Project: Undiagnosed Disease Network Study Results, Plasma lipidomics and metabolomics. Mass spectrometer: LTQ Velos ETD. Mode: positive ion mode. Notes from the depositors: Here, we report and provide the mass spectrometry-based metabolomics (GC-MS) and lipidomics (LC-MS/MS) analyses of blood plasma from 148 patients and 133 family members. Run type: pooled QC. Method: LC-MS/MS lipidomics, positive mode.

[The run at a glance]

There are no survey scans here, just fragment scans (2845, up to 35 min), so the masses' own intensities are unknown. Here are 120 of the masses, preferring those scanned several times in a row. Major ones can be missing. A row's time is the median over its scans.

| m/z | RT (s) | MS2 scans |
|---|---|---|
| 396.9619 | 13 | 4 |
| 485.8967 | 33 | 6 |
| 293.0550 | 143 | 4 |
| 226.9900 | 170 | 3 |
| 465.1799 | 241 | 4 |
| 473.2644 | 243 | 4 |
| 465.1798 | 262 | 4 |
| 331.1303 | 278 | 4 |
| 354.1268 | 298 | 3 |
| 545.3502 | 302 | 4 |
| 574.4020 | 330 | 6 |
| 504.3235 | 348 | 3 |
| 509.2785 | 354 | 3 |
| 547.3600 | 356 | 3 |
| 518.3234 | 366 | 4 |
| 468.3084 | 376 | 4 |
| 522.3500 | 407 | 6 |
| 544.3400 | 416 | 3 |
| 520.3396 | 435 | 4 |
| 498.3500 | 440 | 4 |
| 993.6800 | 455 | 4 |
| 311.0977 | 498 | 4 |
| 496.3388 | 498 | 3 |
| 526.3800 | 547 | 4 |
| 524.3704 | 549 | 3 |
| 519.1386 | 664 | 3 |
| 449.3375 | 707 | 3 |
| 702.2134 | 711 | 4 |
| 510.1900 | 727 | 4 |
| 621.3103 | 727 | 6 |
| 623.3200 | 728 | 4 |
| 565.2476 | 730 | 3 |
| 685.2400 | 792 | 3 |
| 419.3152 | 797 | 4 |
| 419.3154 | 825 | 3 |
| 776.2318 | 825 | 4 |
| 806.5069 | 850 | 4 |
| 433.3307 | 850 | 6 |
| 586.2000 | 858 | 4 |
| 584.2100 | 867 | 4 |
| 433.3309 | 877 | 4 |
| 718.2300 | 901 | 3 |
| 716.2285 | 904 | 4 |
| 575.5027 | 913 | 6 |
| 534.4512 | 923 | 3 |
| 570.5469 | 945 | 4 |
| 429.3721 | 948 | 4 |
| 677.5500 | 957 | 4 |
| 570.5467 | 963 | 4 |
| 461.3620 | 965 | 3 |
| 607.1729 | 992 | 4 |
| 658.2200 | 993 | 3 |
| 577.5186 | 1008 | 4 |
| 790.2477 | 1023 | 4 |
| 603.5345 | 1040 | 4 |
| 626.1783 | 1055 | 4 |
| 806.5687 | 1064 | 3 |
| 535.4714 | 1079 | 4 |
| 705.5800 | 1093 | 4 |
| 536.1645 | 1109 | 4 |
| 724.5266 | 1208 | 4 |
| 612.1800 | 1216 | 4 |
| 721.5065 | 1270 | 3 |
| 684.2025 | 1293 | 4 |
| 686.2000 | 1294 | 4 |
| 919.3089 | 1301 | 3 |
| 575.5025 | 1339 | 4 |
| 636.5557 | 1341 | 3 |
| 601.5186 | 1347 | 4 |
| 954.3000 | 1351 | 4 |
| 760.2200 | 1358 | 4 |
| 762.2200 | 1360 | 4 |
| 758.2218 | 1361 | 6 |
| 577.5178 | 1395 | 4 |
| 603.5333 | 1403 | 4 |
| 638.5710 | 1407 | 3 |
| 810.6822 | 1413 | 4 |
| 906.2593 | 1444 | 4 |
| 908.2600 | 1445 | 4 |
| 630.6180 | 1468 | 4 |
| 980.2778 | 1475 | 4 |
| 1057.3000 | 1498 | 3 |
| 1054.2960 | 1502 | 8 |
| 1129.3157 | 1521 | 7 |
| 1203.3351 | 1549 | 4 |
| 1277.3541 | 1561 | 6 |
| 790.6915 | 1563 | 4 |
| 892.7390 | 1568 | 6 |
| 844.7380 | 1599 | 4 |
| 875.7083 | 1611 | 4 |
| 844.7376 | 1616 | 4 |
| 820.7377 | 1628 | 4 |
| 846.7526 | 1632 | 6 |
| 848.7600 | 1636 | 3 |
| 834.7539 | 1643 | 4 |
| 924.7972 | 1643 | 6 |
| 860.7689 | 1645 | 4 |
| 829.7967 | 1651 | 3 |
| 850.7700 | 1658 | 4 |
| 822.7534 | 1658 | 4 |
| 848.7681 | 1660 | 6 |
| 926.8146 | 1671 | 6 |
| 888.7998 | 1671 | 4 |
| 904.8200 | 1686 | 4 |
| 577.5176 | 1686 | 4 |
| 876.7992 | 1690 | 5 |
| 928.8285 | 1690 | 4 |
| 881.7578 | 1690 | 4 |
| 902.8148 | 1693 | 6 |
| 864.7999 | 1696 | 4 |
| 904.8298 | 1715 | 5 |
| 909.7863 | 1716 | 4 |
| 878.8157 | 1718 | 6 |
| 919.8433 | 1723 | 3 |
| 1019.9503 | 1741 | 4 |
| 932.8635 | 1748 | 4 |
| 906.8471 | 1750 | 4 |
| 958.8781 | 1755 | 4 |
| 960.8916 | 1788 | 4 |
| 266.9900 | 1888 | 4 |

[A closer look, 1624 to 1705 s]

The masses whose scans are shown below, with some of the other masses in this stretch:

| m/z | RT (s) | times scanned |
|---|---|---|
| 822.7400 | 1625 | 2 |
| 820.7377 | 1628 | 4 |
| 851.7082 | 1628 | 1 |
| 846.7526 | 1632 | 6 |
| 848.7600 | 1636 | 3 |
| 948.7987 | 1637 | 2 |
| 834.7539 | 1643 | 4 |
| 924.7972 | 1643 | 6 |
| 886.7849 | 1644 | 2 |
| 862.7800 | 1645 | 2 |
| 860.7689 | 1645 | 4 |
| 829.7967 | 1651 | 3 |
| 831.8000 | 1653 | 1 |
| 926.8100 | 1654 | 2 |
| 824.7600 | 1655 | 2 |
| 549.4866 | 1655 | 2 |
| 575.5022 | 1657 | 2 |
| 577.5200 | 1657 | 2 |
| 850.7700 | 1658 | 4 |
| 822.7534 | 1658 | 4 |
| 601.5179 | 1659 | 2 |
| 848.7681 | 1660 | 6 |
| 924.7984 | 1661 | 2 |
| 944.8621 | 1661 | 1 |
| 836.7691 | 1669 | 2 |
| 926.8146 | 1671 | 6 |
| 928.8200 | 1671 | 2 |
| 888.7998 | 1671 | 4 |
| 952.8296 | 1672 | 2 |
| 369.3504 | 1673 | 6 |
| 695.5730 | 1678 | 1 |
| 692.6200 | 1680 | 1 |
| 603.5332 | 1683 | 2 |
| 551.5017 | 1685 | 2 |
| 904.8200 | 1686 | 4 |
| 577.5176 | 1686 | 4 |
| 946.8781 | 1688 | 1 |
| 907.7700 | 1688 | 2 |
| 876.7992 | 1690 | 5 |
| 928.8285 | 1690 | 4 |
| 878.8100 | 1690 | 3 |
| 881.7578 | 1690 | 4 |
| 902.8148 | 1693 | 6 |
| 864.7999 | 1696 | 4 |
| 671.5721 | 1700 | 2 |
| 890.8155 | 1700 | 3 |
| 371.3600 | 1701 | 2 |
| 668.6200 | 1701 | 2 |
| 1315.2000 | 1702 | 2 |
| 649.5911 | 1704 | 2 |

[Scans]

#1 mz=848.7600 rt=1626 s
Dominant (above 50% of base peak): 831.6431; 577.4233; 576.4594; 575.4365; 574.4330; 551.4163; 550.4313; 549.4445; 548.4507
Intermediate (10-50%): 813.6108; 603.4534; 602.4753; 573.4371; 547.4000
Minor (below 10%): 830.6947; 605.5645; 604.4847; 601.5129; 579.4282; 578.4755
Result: The ion is C53H100NO6+. What was isolated is the M+2 isotope of that ion.

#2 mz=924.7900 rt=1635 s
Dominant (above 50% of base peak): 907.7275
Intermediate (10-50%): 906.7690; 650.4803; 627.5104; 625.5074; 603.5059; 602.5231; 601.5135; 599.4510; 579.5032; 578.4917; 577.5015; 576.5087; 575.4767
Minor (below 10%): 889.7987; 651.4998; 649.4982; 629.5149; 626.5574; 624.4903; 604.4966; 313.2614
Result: The ion is C59H104NO6+. What was isolated is the M+2 isotope of that ion.

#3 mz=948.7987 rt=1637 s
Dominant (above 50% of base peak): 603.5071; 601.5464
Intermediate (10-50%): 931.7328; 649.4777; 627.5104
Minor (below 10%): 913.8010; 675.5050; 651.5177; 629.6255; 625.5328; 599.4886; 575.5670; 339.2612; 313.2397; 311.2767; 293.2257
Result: The ion is C61H106NO6+. A better scan would help confirm this. Some main peaks are unassigned, so the spectrum may be mixed.

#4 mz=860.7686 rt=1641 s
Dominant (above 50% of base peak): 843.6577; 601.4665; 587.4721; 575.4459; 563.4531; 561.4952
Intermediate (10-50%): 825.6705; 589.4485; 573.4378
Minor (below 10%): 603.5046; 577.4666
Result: Ion formula probably C54H102NO6+. Some main peaks are unassigned, so the spectrum may be mixed.

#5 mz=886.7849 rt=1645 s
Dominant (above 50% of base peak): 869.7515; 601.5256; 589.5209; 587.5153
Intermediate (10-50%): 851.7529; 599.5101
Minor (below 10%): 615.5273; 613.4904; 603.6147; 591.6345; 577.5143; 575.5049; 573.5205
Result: The ion is C56H104NO6+.

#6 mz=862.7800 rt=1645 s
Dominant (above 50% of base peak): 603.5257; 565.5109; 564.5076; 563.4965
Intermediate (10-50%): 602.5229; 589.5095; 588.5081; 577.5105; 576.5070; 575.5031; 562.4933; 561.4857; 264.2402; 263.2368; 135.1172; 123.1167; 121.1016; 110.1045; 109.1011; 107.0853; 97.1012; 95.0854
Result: Ion formula probably C54H102NO6+. What was isolated is the M+2 isotope of that ion.

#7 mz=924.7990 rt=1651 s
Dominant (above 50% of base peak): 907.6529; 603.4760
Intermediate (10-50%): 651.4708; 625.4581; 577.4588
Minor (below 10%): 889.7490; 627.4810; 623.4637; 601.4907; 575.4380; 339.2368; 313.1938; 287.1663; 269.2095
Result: The ion is C59H106NO6+. A better scan would help confirm this. Some main peaks are unassigned, so the spectrum may be mixed.

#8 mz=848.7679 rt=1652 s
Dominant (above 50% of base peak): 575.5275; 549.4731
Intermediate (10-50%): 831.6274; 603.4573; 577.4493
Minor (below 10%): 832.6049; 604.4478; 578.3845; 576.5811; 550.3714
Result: Ion formula probably C53H102NO6+. Estimated probability 0.72.
Peak assignments:
- 549.4731 = C34H63NO4+•
- 575.5275 = C37H69NO3+•

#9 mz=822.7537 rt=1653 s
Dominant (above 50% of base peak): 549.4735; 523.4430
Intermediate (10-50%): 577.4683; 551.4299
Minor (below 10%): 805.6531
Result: Ion formula probably C51H100NO6+. A better scan would help confirm this. Some main peaks are unassigned, so the spectrum may be mixed.

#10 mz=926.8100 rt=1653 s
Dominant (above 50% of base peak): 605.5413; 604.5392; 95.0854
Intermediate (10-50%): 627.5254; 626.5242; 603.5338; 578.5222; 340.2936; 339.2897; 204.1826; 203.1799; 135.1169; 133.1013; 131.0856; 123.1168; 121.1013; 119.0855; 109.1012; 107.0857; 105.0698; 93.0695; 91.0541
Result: The ion is C59H106NO6+. Estimated probability 0.96. Likely class: Glycerolipids. What was isolated is the M+2 isotope of that ion.

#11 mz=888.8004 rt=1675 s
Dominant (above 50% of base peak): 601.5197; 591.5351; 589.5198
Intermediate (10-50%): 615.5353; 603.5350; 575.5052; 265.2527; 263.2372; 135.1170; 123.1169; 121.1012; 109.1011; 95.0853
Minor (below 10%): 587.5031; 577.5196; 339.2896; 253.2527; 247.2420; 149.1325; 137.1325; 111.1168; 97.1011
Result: Level 3: TG 53:3 | C56H102O6 | [M+NH4]+.
Peak assignments:
- 95.0853 = C7H11+
- 97.1011 = C7H13+
- 109.1011 = C8H13+
- 111.1168 = C8H15+
- 121.1012 = C9H13+
- 123.1169 = C9H15+
- 135.1170 = C10H15+
- 137.1325 = C10H17+
- 149.1325 = C11H17+
- 247.2420 = C18H31+
- 253.2527 = C17H33O+
- 263.2372 = C18H31O+
- 265.2527 = C18H33O+
- 339.2896 = C21H39O3+
- 575.5052 = C37H67O4+
- 577.5196 = C37H69O4+
- 587.5031 = C38H67O4+
- 589.5198 = C38H69O4+
- 591.5351 = C38H71O4+
- 601.5197 = C39H69O4+
- 603.5350 = C39H71O4+
- 615.5353 = C40H71O4+

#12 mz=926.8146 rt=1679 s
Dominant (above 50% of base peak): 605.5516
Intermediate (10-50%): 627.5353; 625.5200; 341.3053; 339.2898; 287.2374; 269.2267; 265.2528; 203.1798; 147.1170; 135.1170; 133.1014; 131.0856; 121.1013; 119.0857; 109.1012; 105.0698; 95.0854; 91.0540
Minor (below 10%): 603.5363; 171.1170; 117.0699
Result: [M+NH4]+ of TG 56:5, C59H104O6 (rule-based lipid annotation).
Peak assignments:
- 91.0540 = C7H7+
- 95.0854 = C7H11+
- 105.0698 = C8H9+
- 109.1012 = C8H13+
- 117.0699 = C9H9+
- 119.0857 = C9H11+
- 121.1013 = C9H13+
- 131.0856 = C10H11+
- 133.1014 = C10H13+
- 135.1170 = C10H15+
- 147.1170 = C11H15+
- 171.1170 = C13H15+
- 203.1798 = C15H23+
- 265.2528 = C18H33O+
- 269.2267 = C20H29+
- 287.2374 = C20H31O+
- 339.2898 = C21H39O3+
- 341.3053 = C21H41O3+
- 603.5363 = C39H71O4+
- 605.5516 = C39H73O4+
- 625.5200 = C41H69O4+
- 627.5353 = C41H71O4+

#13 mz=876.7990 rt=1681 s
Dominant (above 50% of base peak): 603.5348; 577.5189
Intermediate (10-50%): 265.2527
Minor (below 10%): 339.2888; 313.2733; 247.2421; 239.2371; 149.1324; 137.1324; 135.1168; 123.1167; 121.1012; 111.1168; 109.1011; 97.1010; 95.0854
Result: Level 3: TG 52:2 | C55H102O6 | [M+NH4]+.
Peak assignments:
- 95.0854 = C7H11+
- 97.1010 = C7H13+
- 109.1011 = C8H13+
- 121.1012 = C9H13+
- 135.1168 = C10H15+
- 247.2421 = C18H31+
- 265.2527 = C18H33O+
- 577.5189 = C37H69O4+
- 603.5348 = C39H71O4+

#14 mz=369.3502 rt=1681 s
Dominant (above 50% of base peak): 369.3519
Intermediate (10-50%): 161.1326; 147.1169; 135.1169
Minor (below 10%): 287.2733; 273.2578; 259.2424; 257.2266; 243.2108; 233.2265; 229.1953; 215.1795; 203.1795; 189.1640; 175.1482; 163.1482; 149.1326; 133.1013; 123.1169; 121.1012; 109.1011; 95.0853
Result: The ion is C27H45+. Estimated probability 1.00. Likely class: Steroids and steroid derivatives.
Peak assignments:
- 95.0853 = C7H11+
- 109.1011 = C8H13+
- 121.1012 = C9H13+
- 123.1169 = C9H15+
- 133.1013 = C10H13+
- 135.1169 = C10H15+
- 147.1169 = C11H15+
- 149.1326 = C11H17+
- 161.1326 = C12H17+
- 163.1482 = C12H19+
- 175.1482 = C13H19+
- 189.1640 = C14H21+
- 203.1795 = C15H23+
- 215.1795 = C16H23+
- 229.1953 = C17H25+
- 233.2265 = C17H29+
- 243.2108 = C18H27+
- 257.2266 = C19H29+
- 259.2424 = C19H31+
- 273.2578 = C20H33+ loss of C7H12
- 287.2733 = C21H35+ loss of C6H10
- 369.3519 = C27H45+ precursor

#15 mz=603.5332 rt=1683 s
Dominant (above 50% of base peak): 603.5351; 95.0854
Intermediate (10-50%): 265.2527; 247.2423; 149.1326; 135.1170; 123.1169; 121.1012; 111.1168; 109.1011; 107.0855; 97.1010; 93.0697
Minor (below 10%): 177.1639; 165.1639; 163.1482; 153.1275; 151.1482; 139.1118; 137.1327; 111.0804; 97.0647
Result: The ion is C39H71O4+. Estimated probability 1.00. Likely class: Glycerolipids.
Peak assignments:
- 93.0697 = C7H9+
- 95.0854 = C7H11+
- 97.0647 = C6H9O+
- 97.1010 = C7H13+
- 107.0855 = C8H11+
- 109.1011 = C8H13+
- 111.0804 = C7H11O+
- 111.1168 = C8H15+
- 121.1012 = C9H13+
- 123.1169 = C9H15+
- 135.1170 = C10H15+
- 137.1327 = C10H17+
- 139.1118 = C9H15O+
- 149.1326 = C11H17+
- 151.1482 = C11H19+
- 153.1275 = C10H17O+
- 163.1482 = C12H19+
- 165.1639 = C12H21+
- 177.1639 = C13H21+
- 247.2423 = C18H31+
- 265.2527 = C18H33O+
- 603.5351 = C39H71O4+ precursor

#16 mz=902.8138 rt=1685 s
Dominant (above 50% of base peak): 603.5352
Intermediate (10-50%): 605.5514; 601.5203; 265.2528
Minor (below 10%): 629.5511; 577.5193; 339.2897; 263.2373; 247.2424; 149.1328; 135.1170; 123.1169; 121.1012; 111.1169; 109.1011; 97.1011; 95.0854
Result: [M+NH4]+ of TG 54:3, C57H104O6 (rule-based lipid annotation).
Peak assignments:
- 95.0854 = C7H11+
- 97.1011 = C7H13+
- 109.1011 = C8H13+
- 121.1012 = C9H13+
- 123.1169 = C9H15+
- 135.1170 = C10H15+
- 247.2424 = C18H31+
- 265.2528 = C18H33O+
- 601.5203 = C39H69O4+
- 603.5352 = C39H71O4+
- 605.5514 = C39H73O4+

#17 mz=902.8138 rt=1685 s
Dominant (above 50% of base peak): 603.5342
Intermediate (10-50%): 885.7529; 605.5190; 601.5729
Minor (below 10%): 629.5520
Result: [M+NH4]+ of TG 54:3, C57H104O6 (rule-based lipid annotation). Only the total of carbons and double bonds is known.
Peak assignments:
- 603.5342 = C39H71O4+
- 629.5520 = C41H73O4+

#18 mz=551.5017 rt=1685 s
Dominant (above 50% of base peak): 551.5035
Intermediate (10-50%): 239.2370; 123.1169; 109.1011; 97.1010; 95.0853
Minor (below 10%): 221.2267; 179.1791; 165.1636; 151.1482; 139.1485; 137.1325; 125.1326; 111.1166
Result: The ion is C35H67O4+. Estimated probability 1.00. Likely class: Glycerolipids.
Peak assignments:
- 95.0853 = C7H11+
- 97.1010 = C7H13+
- 109.1011 = C8H13+
- 111.1166 = C8H15+
- 123.1169 = C9H15+
- 125.1326 = C9H17+
- 137.1325 = C10H17+
- 151.1482 = C11H19+
- 165.1636 = C12H21+
- 221.2267 = C16H29+
- 239.2370 = C16H31O+
- 551.5035 = C35H67O4+ precursor

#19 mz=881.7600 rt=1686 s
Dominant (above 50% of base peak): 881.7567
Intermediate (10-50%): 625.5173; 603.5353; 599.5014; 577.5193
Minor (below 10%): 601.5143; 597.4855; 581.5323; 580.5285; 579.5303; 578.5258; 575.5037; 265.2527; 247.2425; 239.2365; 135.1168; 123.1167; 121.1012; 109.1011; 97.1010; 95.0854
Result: Comes out with scan 13, and the two masses fit one molecule, C55H102O6, as [M+NH4]+ there and [M+Na]+ here. So this ion is probably C55H102NaO6+.
Peak assignments:
- 95.0854 = C7H11+
- 97.1010 = C7H13+
- 109.1011 = C8H13+
- 135.1168 = C10H15+
- 239.2365 = C16H31O+
- 265.2527 = C18H33O+
- 579.5303 = C35H72NaO4+
- 597.4855 = C37H66NaO4+
- 603.5353 = C39H71O4+
- 625.5173 = C39H70NaO4+
- 881.7567 = C55H102NaO6+ precursor

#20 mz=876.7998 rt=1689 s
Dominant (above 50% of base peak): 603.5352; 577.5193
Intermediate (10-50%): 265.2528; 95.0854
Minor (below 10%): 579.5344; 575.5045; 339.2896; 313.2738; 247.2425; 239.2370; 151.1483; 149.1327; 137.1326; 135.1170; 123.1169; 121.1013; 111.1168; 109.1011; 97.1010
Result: triacylglycerol; TG 52:2; C55H102O6; [M+NH4]+.
Peak assignments:
- 95.0854 = C7H11+
- 97.1010 = C7H13+
- 109.1011 = C8H13+
- 121.1013 = C9H13+
- 123.1169 = C9H15+
- 135.1170 = C10H15+
- 239.2370 = C16H31O+
- 247.2425 = C18H31+
- 265.2528 = C18H33O+
- 575.5045 = C37H67O4+
- 577.5193 = C37H69O4+
- 579.5344 = C37H71O4+
- 603.5352 = C39H71O4+

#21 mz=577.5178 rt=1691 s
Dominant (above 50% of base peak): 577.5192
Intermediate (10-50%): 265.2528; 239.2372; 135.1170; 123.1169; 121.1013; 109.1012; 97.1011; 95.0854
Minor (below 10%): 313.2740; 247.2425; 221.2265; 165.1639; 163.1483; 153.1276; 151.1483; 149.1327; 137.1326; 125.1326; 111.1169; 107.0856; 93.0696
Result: The ion is C37H69O4+. Estimated probability 1.00. Likely class: Glycerolipids.
Peak assignments:
- 93.0696 = C7H9+
- 95.0854 = C7H11+
- 97.1011 = C7H13+
- 107.0856 = C8H11+
- 109.1012 = C8H13+
- 111.1169 = C8H15+
- 121.1013 = C9H13+
- 123.1169 = C9H15+
- 125.1326 = C9H17+
- 135.1170 = C10H15+
- 137.1326 = C10H17+
- 149.1327 = C11H17+
- 151.1483 = C11H19+
- 153.1276 = C10H17O+
- 163.1483 = C12H19+
- 165.1639 = C12H21+
- 221.2265 = C16H29+
- 239.2372 = C16H31O+
- 247.2425 = C18H31+
- 265.2528 = C18H33O+
- 313.2740 = C19H37O3+
- 577.5192 = C37H69O4+ precursor

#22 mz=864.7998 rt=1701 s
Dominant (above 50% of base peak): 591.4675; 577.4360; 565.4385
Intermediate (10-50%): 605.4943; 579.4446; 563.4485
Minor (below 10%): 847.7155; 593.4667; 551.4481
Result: The ion is C54H106NO6+. A better scan would help confirm this. Some main peaks are unassigned, so the spectrum may be mixed.

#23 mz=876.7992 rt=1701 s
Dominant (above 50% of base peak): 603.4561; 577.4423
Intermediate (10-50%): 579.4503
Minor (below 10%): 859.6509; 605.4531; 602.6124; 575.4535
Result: Ion formula probably C55H106NO6+. A better scan would help confirm this. Some main peaks are unassigned, so the spectrum may be mixed.

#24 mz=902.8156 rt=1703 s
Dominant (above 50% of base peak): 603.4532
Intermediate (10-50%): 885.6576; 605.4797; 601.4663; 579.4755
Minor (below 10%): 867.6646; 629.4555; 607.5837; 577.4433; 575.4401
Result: The ion is C57H108NO6+. A better scan would help confirm this. Some main peaks are unassigned, so the spectrum may be mixed.

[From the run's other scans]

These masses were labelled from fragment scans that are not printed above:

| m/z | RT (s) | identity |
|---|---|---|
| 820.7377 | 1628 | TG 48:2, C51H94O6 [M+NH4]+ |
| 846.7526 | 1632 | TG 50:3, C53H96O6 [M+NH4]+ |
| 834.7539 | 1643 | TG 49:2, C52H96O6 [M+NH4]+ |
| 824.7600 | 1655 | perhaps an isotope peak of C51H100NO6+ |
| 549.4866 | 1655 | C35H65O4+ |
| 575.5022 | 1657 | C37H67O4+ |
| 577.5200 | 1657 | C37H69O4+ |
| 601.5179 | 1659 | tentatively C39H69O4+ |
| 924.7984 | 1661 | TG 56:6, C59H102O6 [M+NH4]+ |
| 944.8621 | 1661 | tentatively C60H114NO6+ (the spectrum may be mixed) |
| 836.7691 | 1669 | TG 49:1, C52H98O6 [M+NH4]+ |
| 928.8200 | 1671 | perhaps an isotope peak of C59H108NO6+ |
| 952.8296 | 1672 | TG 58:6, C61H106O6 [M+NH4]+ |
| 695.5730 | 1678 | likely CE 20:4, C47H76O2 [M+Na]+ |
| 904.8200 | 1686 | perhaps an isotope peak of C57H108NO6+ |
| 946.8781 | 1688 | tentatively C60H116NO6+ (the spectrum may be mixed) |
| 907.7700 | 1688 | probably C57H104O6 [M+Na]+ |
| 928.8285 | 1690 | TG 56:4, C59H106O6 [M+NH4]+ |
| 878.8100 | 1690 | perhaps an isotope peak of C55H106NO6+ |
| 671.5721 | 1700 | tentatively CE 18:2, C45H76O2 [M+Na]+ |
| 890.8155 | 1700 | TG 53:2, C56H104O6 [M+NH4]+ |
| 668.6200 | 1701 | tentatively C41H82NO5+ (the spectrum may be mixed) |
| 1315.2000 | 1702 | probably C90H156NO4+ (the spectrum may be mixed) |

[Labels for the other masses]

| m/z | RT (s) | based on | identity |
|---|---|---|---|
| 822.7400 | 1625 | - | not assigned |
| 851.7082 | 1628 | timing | probably [M+Na]+ of the molecule that gives 846.7526 (TG 50:3) |
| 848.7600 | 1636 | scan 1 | perhaps an isotope peak of C53H100NO6+ |
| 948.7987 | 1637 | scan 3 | probably C61H106NO6+ (the spectrum may be mixed) |
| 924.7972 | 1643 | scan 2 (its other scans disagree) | perhaps an isotope peak of C59H104NO6+ |
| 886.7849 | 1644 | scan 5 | probably C56H104NO6+ |
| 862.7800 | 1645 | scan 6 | perhaps an isotope peak of C54H102NO6+ |
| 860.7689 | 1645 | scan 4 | tentatively C54H102NO6+ (the spectrum may be mixed) |
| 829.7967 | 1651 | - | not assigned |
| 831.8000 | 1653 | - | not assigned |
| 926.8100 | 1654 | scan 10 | perhaps an isotope peak of C59H106NO6+ |
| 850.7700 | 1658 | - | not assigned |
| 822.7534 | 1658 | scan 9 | tentatively C51H100NO6+ (the spectrum may be mixed) |
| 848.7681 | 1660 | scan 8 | tentatively C53H102NO6+ |
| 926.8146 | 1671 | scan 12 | TG 56:5, C59H104O6 [M+NH4]+ |
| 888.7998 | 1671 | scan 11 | TG 53:3, C56H102O6 [M+NH4]+ |
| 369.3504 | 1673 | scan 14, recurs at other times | C27H45+ (perhaps background, or a peak's tail) |
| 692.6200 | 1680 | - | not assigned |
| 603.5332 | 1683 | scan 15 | C39H71O4+ |
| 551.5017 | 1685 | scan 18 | C35H67O4+ |
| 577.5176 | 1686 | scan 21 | C37H69O4+ |
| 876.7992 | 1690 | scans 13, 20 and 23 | TG 52:2, C55H102O6 [M+NH4]+ |
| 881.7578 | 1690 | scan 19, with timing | probably [M+Na]+ of the molecule that gives 876.7992 (TG 52:2) |
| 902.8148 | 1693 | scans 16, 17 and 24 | TG 54:3, C57H104O6 [M+NH4]+ |
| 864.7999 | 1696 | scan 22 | probably C54H106NO6+ (the spectrum may be mixed) |
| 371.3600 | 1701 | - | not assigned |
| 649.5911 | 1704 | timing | probably [M+H]+ of the molecule that gives 671.5721 (tentatively CE 18:2) |

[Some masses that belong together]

- At 1632 s, 2 masses probably come from one molecule, TG 50:3 (C53H96O6): 846.7526 [M+NH4]+ and 851.7082 [M+Na]+.
- At 1690 s, 2 masses probably come from one molecule, TG 52:2 (C55H102O6): 876.7992 [M+NH4]+ and 881.7578 [M+Na]+.
- At 1700 s, 2 masses probably come from one molecule, tentatively CE 18:2 (C45H76O2): 671.5721 [M+Na]+ and 649.5911 [M+H]+.